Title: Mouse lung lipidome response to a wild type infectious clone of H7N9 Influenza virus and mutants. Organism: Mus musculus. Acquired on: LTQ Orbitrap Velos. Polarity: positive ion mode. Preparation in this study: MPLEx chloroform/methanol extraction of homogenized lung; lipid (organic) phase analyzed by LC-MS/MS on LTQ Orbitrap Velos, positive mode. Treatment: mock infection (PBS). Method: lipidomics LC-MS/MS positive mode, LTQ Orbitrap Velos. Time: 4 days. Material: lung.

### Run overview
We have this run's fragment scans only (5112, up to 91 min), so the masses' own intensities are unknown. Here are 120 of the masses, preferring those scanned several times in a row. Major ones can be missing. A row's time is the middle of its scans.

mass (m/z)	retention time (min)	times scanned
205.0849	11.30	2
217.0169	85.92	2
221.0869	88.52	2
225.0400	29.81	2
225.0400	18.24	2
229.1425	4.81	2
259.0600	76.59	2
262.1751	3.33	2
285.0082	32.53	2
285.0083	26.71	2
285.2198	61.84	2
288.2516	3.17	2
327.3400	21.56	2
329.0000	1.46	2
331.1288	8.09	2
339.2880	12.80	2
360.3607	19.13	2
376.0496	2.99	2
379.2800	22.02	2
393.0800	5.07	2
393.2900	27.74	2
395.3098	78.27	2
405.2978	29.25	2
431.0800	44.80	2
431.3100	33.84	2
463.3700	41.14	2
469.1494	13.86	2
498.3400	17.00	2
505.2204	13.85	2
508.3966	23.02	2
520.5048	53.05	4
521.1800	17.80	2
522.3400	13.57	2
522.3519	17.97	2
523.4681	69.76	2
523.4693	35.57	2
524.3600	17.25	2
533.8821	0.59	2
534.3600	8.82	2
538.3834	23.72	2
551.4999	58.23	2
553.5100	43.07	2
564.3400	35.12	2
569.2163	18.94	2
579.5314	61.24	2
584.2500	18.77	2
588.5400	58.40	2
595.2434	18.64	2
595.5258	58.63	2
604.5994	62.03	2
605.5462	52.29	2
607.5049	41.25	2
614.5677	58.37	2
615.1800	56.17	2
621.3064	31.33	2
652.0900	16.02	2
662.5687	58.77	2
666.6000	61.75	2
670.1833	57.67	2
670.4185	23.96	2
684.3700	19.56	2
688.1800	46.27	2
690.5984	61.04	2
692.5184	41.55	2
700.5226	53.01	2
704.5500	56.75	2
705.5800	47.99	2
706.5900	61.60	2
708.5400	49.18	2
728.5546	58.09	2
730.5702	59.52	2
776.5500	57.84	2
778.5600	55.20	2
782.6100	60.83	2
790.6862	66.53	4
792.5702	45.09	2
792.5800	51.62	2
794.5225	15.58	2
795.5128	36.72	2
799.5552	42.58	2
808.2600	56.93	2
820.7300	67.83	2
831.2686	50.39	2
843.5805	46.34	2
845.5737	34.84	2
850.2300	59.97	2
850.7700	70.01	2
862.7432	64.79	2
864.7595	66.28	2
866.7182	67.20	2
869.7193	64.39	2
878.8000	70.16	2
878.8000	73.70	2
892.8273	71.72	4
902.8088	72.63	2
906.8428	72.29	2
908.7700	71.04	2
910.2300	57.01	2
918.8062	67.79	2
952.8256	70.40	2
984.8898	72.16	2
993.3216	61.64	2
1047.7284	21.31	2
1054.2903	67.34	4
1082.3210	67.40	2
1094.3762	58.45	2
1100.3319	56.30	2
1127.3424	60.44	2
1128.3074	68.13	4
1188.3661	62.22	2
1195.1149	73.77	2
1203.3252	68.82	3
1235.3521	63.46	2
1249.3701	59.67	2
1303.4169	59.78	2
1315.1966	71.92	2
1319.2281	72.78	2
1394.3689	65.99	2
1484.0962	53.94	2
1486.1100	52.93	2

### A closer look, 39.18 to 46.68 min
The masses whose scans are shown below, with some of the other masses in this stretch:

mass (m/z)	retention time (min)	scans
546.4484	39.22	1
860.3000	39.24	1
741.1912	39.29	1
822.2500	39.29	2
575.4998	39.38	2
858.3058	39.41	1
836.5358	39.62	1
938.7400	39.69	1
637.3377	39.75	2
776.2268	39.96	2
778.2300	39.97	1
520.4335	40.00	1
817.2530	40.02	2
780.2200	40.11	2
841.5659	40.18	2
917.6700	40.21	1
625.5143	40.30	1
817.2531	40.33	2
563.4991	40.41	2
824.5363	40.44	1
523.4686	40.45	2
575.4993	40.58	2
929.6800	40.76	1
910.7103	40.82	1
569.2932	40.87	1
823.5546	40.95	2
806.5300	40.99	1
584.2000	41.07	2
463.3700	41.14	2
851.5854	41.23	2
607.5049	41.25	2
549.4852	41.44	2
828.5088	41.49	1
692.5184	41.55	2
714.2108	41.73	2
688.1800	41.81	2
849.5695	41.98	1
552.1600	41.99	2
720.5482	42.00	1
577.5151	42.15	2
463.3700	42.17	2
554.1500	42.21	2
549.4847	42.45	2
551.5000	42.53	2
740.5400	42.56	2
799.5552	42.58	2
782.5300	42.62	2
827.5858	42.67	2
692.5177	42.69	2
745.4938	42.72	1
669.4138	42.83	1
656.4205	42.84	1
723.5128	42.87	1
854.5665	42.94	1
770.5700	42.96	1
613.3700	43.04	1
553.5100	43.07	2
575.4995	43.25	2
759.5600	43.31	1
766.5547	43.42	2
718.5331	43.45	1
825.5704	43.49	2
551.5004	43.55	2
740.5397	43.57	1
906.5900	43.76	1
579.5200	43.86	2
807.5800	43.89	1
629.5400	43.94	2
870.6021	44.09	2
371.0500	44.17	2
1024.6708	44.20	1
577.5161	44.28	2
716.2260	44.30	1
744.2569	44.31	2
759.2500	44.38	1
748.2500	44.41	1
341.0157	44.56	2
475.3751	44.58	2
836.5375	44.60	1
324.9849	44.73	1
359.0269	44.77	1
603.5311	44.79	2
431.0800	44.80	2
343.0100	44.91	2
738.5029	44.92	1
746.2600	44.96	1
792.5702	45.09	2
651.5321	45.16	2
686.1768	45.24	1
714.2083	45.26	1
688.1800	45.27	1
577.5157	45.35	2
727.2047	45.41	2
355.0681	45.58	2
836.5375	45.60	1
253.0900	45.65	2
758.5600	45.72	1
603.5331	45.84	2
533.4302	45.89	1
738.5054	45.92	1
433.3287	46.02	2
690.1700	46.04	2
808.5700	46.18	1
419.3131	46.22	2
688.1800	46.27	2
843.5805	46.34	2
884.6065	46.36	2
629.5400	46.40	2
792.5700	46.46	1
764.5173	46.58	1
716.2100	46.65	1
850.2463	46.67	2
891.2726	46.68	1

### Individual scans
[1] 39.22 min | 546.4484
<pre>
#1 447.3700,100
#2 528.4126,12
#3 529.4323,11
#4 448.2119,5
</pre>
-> Ranked ion formulas (unconfirmed): C34H60NO4+, score 0.35. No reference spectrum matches.

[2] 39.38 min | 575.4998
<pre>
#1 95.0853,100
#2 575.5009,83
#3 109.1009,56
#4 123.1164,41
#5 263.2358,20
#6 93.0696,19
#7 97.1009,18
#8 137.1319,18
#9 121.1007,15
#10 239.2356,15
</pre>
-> Composition C37H67O4+; not identified further. Estimated probability 0.99. Class: Glycerolipids.
Annotated peaks: 575.5009 C37H67O4+ (precursor) | 263.2358 C18H31O+ | 239.2356 C16H31O+ | 137.1319 C10H17+ | 123.1164 C9H15+ | 121.1007 C9H13+ | 109.1009 C8H13+ | 97.1009 C7H13+ | 95.0853 C7H11+ | 93.0696 C7H9+

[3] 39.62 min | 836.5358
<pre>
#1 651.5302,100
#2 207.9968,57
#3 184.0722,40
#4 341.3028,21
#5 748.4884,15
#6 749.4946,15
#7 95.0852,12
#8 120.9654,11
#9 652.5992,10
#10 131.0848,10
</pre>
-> Fragments are those of a phosphatidylserine. Mass fits PS 40:6, C46H78NO10P, as [M+H]+.
Annotated peaks: 748.4884 C42H71NO8P+ | 652.5992 C44H78NO2+ | 341.3028 C21H41O3+ | 131.0848 C10H11+ | 95.0852 C7H11+

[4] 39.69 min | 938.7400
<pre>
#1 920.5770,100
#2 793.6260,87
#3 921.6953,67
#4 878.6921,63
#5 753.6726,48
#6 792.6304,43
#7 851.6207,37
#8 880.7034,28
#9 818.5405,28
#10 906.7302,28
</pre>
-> Tentative composition C58H100NO8+. Another ion of the same compound would help confirm this.

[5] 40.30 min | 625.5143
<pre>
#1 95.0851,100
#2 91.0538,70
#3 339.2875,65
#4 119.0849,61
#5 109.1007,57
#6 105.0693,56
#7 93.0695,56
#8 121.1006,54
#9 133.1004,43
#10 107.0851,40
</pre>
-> Ion C41H69O4+, likely [M+H-H2O]+ of C41H70O5; structure open. Estimated probability 0.97.
Annotated peaks: 339.2875 C21H39O3+ | 133.1004 C10H13+ | 121.1006 C9H13+ | 119.0849 C9H11+ | 109.1007 C8H13+ | 107.0851 C8H11+ | 105.0693 C8H9+ | 95.0851 C7H11+ | 93.0695 C7H9+ | 91.0538 C7H7+

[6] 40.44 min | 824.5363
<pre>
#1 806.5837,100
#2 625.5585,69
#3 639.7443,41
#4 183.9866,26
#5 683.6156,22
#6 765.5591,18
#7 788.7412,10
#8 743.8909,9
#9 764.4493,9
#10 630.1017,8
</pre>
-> Tentative composition C43H80NNaO10P+. Another ion of the same compound would help confirm this.

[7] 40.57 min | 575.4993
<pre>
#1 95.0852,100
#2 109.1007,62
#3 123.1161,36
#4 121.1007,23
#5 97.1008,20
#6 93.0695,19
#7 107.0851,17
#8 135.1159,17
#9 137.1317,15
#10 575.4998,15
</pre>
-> Composition C37H67O4+; not identified further. Estimated probability 0.99. Class: Glycerolipids.
Annotated peaks: 575.4998 C37H67O4+ (precursor) | 137.1317 C10H17+ | 135.1159 C10H15+ | 123.1161 C9H15+ | 121.1007 C9H13+ | 109.1007 C8H13+ | 107.0851 C8H11+ | 97.1008 C7H13+ | 95.0852 C7H11+ | 93.0695 C7H9+

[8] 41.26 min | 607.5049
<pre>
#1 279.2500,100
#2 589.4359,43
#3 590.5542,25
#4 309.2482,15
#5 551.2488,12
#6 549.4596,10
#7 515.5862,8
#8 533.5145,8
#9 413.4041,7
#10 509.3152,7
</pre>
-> Tentative composition C41H67O3+. Another ion of the same compound would help confirm this. Much of the strong signal is not assigned to this ion.

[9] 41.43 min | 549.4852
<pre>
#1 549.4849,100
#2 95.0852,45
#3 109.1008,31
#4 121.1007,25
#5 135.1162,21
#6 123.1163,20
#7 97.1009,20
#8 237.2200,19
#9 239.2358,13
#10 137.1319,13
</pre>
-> Composition C35H65O4+; not identified further. Estimated probability 0.99. Class: Glycerolipids.
Annotated peaks: 549.4849 C35H65O4+ (precursor) | 239.2358 C16H31O+ | 237.2200 C16H29O+ | 137.1319 C10H17+ | 135.1162 C10H15+ | 123.1163 C9H15+ | 121.1007 C9H13+ | 109.1008 C8H13+ | 97.1009 C7H13+ | 95.0852 C7H11+

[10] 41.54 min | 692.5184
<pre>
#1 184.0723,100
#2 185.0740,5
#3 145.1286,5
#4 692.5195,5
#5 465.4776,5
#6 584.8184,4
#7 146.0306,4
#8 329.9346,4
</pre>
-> Fragments are those of a phosphatidylcholine. Mass fits PC 29:0, C37H74NO8P, as [M+H]+.
Annotated peaks: 692.5195 C37H75NO8P+ (precursor) | 184.0723 C5H15NO4P+

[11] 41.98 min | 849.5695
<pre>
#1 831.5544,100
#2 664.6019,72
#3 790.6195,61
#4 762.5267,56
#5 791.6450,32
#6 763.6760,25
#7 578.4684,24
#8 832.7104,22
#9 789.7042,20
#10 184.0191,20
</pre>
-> Tentative composition C47H82N2O9P+. Another ion of the same compound would help confirm this.

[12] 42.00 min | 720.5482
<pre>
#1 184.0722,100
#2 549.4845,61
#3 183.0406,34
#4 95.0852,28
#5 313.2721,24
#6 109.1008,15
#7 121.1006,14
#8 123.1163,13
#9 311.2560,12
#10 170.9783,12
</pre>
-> [M+H]+ of PC 31:0, C39H78NO8P (rule-based lipid annotation).
Annotated peaks: 549.4845 C35H65O4+ | 313.2721 C19H37O3+ | 311.2560 C19H35O3+ | 184.0722 C5H15NO4P+ | 183.0406 C5H12O5P+ | 123.1163 C9H15+ | 121.1006 C9H13+ | 109.1008 C8H13+ | 95.0852 C7H11+

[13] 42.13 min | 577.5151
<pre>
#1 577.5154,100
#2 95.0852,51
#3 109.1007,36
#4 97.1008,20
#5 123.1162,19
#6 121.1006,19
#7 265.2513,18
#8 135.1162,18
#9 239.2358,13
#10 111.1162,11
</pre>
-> Composition C37H69O4+; not identified further. Estimated probability 1.00. Class: Glycerolipids.
Annotated peaks: 577.5154 C37H69O4+ (precursor) | 265.2513 C18H33O+ | 239.2358 C16H31O+ | 135.1162 C10H15+ | 123.1162 C9H15+ | 121.1006 C9H13+ | 111.1162 C8H15+ | 109.1007 C8H13+ | 97.1008 C7H13+ | 95.0852 C7H11+

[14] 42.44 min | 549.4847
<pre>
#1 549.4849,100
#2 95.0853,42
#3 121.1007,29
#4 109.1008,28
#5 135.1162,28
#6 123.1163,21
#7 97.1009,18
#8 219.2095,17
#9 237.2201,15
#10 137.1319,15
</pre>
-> Composition C35H65O4+; not identified further. Estimated probability 0.99. Class: Glycerolipids.
Annotated peaks: 549.4849 C35H65O4+ (precursor) | 237.2201 C16H29O+ | 219.2095 C16H27+ | 137.1319 C10H17+ | 135.1162 C10H15+ | 123.1163 C9H15+ | 121.1007 C9H13+ | 109.1008 C8H13+ | 97.1009 C7H13+ | 95.0853 C7H11+

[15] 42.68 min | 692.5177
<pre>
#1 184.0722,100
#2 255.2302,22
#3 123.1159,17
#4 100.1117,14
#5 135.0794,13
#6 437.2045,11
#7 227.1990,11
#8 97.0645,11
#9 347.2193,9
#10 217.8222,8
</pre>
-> Fragments are those of a phosphatidylcholine. Mass fits PC 29:0, C37H74NO8P, as [M+H]+. Only the total of carbons and double bonds is known.
Annotated peaks: 347.2193 C21H31O4+ | 255.2302 C16H31O2+ | 227.1990 C14H27O2+ | 184.0722 C5H15NO4P+ | 135.0794 C9H11O+ | 123.1159 C9H15+ | 100.1117 C6H14N+ | 97.0645 C6H9O+

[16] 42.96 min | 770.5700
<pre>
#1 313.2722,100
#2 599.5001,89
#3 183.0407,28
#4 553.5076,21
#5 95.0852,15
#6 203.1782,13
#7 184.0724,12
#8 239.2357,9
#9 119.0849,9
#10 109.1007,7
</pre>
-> Probably PE 38:3, C43H80NO8P, as [M+H]+. Estimated probability 0.82.
Annotated peaks: 599.5001 C39H67O4+ | 313.2722 C19H37O3+ | 239.2357 C16H31O+ | 203.1782 C15H23+ | 184.0724 C5H15NO4P+ | 183.0407 C5H12O5P+ | 119.0849 C9H11+ | 109.1007 C8H13+ | 95.0852 C7H11+

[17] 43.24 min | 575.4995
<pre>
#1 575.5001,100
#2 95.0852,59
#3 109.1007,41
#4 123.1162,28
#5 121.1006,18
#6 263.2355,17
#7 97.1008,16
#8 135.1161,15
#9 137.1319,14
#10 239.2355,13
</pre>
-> Composition C37H67O4+; not identified further. Estimated probability 0.99. Class: Glycerolipids.
Annotated peaks: 575.5001 C37H67O4+ (precursor) | 263.2355 C18H31O+ | 239.2355 C16H31O+ | 137.1319 C10H17+ | 135.1161 C10H15+ | 123.1162 C9H15+ | 121.1006 C9H13+ | 109.1007 C8H13+ | 97.1008 C7H13+ | 95.0852 C7H11+

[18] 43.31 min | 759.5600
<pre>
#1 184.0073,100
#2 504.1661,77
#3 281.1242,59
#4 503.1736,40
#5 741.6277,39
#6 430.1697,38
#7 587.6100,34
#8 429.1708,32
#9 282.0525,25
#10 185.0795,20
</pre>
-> Tentative composition C41H80N2O8P+.

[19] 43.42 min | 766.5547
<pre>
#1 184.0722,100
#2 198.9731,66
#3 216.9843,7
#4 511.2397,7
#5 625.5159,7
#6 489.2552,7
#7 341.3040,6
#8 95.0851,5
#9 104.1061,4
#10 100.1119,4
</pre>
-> Tentative composition C40H81NO10P+. This scan alone may not settle the call. Estimated probability 0.75.
Annotated peaks: 625.5159 C34H74O7P+ | 341.3040 C21H41O3+ | 184.0722 C5H15NO4P+ | 95.0851 C7H11+

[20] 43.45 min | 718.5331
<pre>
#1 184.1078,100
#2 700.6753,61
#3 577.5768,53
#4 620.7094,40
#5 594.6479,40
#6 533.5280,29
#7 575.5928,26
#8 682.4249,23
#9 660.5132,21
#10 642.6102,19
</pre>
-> Tentative composition C39H77NO8P+.

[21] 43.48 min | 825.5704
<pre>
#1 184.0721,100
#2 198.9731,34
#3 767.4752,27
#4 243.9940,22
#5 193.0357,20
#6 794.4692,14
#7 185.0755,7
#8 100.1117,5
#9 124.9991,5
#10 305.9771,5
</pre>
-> Tentative composition C45H82N2O9P+.
Annotated peaks: 193.0357 C5H10N2O4P+ | 184.0721 C5H15NO4P+ | 124.9991 C2H6O4P+ | 100.1117 C6H14N+

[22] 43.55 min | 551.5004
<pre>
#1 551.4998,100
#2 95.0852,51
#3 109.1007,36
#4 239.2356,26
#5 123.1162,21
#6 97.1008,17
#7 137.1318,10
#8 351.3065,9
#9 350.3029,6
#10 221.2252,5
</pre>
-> Composition C35H67O4+; not identified further. Estimated probability 1.00. Class: Glycerolipids.
Annotated peaks: 551.4998 C35H67O4+ (precursor) | 239.2356 C16H31O+ | 221.2252 C16H29+ | 137.1318 C10H17+ | 123.1162 C9H15+ | 109.1007 C8H13+ | 97.1008 C7H13+ | 95.0852 C7H11+

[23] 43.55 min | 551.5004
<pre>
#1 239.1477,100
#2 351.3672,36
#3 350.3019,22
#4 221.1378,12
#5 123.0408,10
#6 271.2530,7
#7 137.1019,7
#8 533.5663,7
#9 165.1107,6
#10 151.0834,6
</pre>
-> Composition C35H67O4+; not identified further. This scan alone may not settle the call.

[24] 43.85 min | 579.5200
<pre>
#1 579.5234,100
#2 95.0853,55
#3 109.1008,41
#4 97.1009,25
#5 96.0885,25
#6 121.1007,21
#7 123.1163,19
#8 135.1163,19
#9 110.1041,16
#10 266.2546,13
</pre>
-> Fragments with one fitting formula: 135.1163 C10H15+, 123.1163 C9H15+, 121.1007 C9H13+, 109.1008 C8H13+, 97.1009 C7H13+, 95.0853 C7H11+. No formula scored well. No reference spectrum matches.

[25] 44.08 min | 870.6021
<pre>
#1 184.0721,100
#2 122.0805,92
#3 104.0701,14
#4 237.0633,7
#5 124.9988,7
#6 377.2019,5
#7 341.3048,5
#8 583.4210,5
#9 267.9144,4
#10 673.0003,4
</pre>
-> Fragments with one fitting formula: 122.0805 C4H12NO3+, 104.0701 C4H10NO2+. No formula scored well. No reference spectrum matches.

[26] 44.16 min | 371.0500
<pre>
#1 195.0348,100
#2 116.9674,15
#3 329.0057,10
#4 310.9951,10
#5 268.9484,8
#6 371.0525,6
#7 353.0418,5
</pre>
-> Ranked ion formulas (unconfirmed): C15H16FN2O4S2+, score 0.36. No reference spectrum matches.

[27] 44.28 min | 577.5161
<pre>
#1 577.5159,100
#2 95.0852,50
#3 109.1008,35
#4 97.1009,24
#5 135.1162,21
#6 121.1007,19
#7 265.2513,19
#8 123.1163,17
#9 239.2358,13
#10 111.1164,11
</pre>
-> Composition C37H69O4+; not identified further. Estimated probability 1.00. Class: Glycerolipids.
Annotated peaks: 577.5159 C37H69O4+ (precursor) | 265.2513 C18H33O+ | 239.2358 C16H31O+ | 135.1162 C10H15+ | 123.1163 C9H15+ | 121.1007 C9H13+ | 111.1164 C8H15+ | 109.1008 C8H13+ | 97.1009 C7H13+ | 95.0852 C7H11+

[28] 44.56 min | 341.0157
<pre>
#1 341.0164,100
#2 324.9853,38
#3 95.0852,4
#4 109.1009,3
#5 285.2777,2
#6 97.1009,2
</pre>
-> Fragments with one fitting formula: 109.1009 C8H13+, 97.1009 C7H13+, 95.0852 C7H11+. Ranked ion formulas (unconfirmed): C10H15O9P2+, score 0.25. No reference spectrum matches.

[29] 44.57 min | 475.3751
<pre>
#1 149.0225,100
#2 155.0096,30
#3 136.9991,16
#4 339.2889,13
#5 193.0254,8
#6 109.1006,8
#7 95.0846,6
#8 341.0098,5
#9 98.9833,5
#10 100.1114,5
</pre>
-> Tentative composition C30H51O4+. Estimated probability 0.65. Class: Benzene and substituted derivatives.
Chance of each structure for C30H50O4 [M+H]+: 0.14 2-docosoxycarbonylbenzoic acid, CCCCCCCCCCCCCCCCCCCCCCOC(=O)c1ccccc1C(=O)O | 0.12 Diundecyl phthalate, CCCCCCCCCCCOC(=O)c1ccccc1C(=O)OCCCCCCCCCCC | 0.05 bis(9-methyldecyl) benzene-1,2-dicarboxylate, CC(C)CCCCCCCCOC(=O)c1ccccc1C(=O)OCCCCCCCCC(C)C | 0.03 bis(2-ethylnonyl) benzene-1,2-dicarboxylate, CCCCCCCC(CC)COC(=O)c1ccccc1C(=O)OCC(CC)CCCCCCC | 0.03 2-(20-methylhenicosoxycarbonyl)benzoic acid, CC(C)CCCCCCCCCCCCCCCCCCCOC(=O)c1ccccc1C(=O)O | 0.63 something else
Annotated peaks: 339.2889 C21H39O3+ | 149.0225 C8H5O3+ | 109.1006 C8H13+ | 95.0846 C7H11+

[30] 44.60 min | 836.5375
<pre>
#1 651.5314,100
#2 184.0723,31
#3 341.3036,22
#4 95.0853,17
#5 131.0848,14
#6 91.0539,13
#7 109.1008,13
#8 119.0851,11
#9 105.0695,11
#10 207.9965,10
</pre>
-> Fragments are those of a phosphatidylserine. Mass fits PS 40:6, C46H78NO10P, as [M+H]+.
Annotated peaks: 341.3036 C21H41O3+ | 131.0848 C10H11+ | 119.0851 C9H11+ | 109.1008 C8H13+ | 105.0695 C8H9+ | 95.0853 C7H11+ | 91.0539 C7H7+

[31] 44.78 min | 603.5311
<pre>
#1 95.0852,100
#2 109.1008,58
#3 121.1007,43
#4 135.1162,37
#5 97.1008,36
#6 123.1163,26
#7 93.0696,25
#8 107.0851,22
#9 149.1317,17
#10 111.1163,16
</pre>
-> Ion C39H71O4+, likely [M+H-H2O]+ of C39H72O5; structure open. Estimated probability 0.95.
Annotated peaks: 149.1317 C11H17+ | 135.1162 C10H15+ | 123.1163 C9H15+ | 121.1007 C9H13+ | 111.1163 C8H15+ | 109.1008 C8H13+ | 107.0851 C8H11+ | 97.1008 C7H13+ | 95.0852 C7H11+ | 93.0696 C7H9+

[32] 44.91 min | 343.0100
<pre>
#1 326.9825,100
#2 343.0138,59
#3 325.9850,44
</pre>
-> Likely inorganic or metal-containing ion. This scan alone may not settle the call. Estimated probability 0.69.

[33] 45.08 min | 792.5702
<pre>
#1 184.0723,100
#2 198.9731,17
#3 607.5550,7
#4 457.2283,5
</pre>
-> Ion C42H83NO10P+, likely [M+H]+ of C42H82NO10P; structure open. Estimated probability 0.78.
Annotated peaks: 184.0723 C5H15NO4P+

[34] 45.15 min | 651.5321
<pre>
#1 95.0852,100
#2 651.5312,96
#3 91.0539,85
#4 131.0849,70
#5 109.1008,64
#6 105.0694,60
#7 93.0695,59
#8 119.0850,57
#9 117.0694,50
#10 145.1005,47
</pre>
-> Ion C43H71O4+, likely [M+H-H2O]+ of C43H72O5; structure open. Estimated probability 0.95. Class: Glycerolipids.
Annotated peaks: 651.5312 C43H71O4+ (precursor) | 145.1005 C11H13+ | 131.0849 C10H11+ | 119.0850 C9H11+ | 117.0694 C9H9+ | 109.1008 C8H13+ | 105.0694 C8H9+ | 95.0852 C7H11+ | 93.0695 C7H9+ | 91.0539 C7H7+

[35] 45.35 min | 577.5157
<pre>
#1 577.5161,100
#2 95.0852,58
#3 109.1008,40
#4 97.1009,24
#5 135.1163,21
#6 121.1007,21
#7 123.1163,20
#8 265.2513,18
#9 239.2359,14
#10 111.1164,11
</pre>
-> Composition C37H69O4+; not identified further. Estimated probability 1.00. Class: Glycerolipids.
Annotated peaks: 577.5161 C37H69O4+ (precursor) | 265.2513 C18H33O+ | 239.2359 C16H31O+ | 135.1163 C10H15+ | 123.1163 C9H15+ | 121.1007 C9H13+ | 111.1164 C8H15+ | 109.1008 C8H13+ | 97.1009 C7H13+ | 95.0852 C7H11+

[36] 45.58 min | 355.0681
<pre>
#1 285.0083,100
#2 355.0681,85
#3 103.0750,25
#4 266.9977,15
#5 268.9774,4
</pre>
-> Likely siloxane background ion. Estimated probability 0.95.

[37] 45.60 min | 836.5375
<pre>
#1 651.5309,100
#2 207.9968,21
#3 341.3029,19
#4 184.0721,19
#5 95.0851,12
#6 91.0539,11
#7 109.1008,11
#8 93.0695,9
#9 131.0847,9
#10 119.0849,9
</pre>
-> Lipid: PS 40:6 (C46H78NO10P, [M+H]+). Only the total of carbons and double bonds is known.
Annotated peaks: 341.3029 C21H41O3+ | 131.0847 C10H11+ | 119.0849 C9H11+ | 109.1008 C8H13+ | 95.0851 C7H11+ | 93.0695 C7H9+ | 91.0539 C7H7+

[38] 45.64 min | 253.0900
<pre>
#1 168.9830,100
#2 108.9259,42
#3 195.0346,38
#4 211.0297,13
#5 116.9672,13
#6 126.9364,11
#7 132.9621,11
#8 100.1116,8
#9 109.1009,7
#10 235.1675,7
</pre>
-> Fragments with one fitting formula: 109.1009 C8H13+. No formula scored well. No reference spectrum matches.

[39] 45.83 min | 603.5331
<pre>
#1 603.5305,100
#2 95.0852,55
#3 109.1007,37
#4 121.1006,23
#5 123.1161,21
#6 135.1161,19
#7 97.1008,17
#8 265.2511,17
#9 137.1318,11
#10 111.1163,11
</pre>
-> Ion C39H71O4+, likely [M+H-H2O]+ of C39H72O5; structure open. Estimated probability 0.92. Class: Glycerolipids.
Annotated peaks: 603.5305 C39H71O4+ (precursor) | 265.2511 C18H33O+ | 137.1318 C10H17+ | 135.1161 C10H15+ | 123.1161 C9H15+ | 121.1006 C9H13+ | 111.1163 C8H15+ | 109.1007 C8H13+ | 97.1008 C7H13+ | 95.0852 C7H11+

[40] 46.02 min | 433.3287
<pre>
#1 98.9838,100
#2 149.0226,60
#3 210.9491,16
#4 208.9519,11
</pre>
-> Tentative composition C27H45O4+. Much of the strong signal is not assigned to this ion.

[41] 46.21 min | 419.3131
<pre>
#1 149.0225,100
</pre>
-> Ion C26H43O4+, likely [M+H]+ of C26H42O4; structure open. Estimated probability 0.70.
Chance of each structure for C26H42O4 [M+H]+: 0.29 Diisononyl phthalate, CC(C)CCCCCCOC(=O)c1ccccc1C(=O)OCCCCCCC(C)C | 0.05 Octyl decyl phthalate, CCCCCCCCCCOC(=O)c1ccccc1C(=O)OCCCCCCCC | 0.04 Dinonyl phthalate, CCCCCCCCCOC(=O)c1ccccc1C(=O)OCCCCCCCCC | 0.03 Di(2-nonyl) phthalate, CCCCCCCC(C)OC(=O)c1ccccc1C(=O)OC(C)CCCCCCC | 0.59 something else
Annotated peaks: 149.0225 C8H5O3+

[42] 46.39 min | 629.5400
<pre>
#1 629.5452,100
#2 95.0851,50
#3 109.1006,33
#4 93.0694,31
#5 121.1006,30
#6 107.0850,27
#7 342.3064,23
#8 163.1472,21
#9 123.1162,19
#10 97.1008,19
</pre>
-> Fragments with one fitting formula: 163.1472 C12H19+, 123.1162 C9H15+, 121.1006 C9H13+, 109.1006 C8H13+, 107.0850 C8H11+, 97.1008 C7H13+, 95.0851 C7H11+, 93.0694 C7H9+. Ranked ion formulas (unconfirmed): C40H73N2OS+, score 0.11; C36H73N2O6+, score 0.08. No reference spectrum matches.

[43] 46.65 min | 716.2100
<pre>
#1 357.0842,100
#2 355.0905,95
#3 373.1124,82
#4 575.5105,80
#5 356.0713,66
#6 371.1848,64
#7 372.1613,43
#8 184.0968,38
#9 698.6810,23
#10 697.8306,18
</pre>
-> Ranked ion formulas (unconfirmed): C25H44NNaO19P+, score 0.12. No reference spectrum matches.

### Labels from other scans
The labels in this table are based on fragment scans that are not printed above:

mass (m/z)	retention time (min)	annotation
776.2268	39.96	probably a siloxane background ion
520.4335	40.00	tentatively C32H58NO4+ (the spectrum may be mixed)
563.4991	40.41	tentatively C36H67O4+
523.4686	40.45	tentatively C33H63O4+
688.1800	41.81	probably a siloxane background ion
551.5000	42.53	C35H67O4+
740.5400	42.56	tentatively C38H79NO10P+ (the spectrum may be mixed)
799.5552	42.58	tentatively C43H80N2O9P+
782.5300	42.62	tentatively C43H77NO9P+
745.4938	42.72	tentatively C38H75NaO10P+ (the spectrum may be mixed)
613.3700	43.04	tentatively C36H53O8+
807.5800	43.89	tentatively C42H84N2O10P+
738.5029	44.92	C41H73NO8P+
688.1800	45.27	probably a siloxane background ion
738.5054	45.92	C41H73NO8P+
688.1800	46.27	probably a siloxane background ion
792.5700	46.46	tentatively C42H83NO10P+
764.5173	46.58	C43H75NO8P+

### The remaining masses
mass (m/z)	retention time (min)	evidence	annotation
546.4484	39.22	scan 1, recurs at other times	unlabelled (perhaps background, or a peak's tail)
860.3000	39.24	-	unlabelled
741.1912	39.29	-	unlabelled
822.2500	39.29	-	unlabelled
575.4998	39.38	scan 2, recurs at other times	C37H67O4+ (perhaps background, or a peak's tail)
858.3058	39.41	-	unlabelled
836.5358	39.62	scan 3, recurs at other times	PS 40:6, C46H78NO10P [M+H]+ (perhaps background, or a peak's tail)
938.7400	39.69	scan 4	tentatively C58H100NO8+
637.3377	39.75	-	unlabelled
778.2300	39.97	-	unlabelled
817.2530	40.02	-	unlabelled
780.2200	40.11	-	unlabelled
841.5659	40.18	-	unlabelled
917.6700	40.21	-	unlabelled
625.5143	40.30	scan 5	probably C41H70O5 [M+H-H2O]+
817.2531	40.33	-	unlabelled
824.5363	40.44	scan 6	tentatively C43H80NNaO10P+
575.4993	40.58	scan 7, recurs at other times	C37H67O4+ (perhaps background, or a peak's tail)
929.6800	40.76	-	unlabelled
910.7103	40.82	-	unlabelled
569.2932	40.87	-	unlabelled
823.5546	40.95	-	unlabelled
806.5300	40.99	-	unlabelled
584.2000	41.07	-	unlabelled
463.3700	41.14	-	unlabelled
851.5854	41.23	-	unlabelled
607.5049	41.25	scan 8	tentatively C41H67O3+ (the spectrum may be mixed)
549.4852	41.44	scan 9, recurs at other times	C35H65O4+ (perhaps background, or a peak's tail)
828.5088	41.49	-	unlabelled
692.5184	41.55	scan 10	PC 29:0, C37H74NO8P [M+H]+
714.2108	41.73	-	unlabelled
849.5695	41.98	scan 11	tentatively C47H82N2O9P+
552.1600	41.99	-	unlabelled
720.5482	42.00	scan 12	PC 31:0, C39H78NO8P [M+H]+
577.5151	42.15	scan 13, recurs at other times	C37H69O4+ (perhaps background, or a peak's tail)
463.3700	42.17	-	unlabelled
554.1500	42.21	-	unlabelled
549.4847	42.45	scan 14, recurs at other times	C35H65O4+ (perhaps background, or a peak's tail)
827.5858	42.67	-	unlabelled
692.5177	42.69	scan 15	PC 29:0, C37H74NO8P [M+H]+
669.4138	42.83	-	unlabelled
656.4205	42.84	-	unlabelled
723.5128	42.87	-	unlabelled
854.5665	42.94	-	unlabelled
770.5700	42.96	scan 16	likely PE 38:3, C43H80NO8P [M+H]+
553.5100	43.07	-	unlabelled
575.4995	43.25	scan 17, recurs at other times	C37H67O4+ (perhaps background, or a peak's tail)
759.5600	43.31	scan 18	tentatively C41H80N2O8P+
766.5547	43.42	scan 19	tentatively C40H81NO10P+
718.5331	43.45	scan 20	tentatively C39H77NO8P+
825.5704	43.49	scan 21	tentatively C45H82N2O9P+
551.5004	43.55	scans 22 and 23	C35H67O4+
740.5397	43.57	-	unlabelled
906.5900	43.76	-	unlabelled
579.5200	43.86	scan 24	unlabelled
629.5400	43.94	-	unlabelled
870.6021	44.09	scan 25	unlabelled
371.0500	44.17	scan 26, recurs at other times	unlabelled (perhaps background, or a peak's tail)
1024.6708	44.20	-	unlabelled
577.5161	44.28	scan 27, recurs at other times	C37H69O4+ (perhaps background, or a peak's tail)
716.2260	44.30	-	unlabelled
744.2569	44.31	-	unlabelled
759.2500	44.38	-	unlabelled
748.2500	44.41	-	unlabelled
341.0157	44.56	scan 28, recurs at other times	unlabelled (perhaps background, or a peak's tail)
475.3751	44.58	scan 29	tentatively C30H51O4+
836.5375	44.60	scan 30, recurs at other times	PS 40:6, C46H78NO10P [M+H]+ (perhaps background, or a peak's tail)
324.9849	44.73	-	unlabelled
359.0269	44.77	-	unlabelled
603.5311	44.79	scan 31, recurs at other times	probably C39H72O5 [M+H-H2O]+ (perhaps background, or a peak's tail)
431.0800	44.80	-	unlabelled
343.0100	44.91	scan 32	probably an inorganic or metal-containing ion
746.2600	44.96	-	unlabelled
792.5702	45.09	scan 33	probably C42H82NO10P [M+H]+
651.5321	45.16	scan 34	probably C43H72O5 [M+H-H2O]+
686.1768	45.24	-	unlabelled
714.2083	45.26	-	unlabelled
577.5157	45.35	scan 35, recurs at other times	C37H69O4+ (perhaps background, or a peak's tail)
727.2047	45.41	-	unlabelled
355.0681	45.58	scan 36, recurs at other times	probably a siloxane background ion (perhaps background, or a peak's tail)
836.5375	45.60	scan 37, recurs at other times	PS 40:6, C46H78NO10P [M+H]+ (perhaps background, or a peak's tail)
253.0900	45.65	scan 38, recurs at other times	unlabelled (perhaps background, or a peak's tail)
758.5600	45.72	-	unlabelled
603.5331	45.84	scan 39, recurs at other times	probably C39H72O5 [M+H-H2O]+ (perhaps background, or a peak's tail)
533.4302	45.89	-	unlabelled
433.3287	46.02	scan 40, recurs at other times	tentatively C27H45O4+ (the spectrum may be mixed) (perhaps background, or a peak's tail)
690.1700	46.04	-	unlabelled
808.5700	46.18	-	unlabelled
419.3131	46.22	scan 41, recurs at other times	probably C26H42O4 [M+H]+ (perhaps background, or a peak's tail)
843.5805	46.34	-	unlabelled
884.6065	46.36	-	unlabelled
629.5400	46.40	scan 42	unlabelled
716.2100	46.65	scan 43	unlabelled
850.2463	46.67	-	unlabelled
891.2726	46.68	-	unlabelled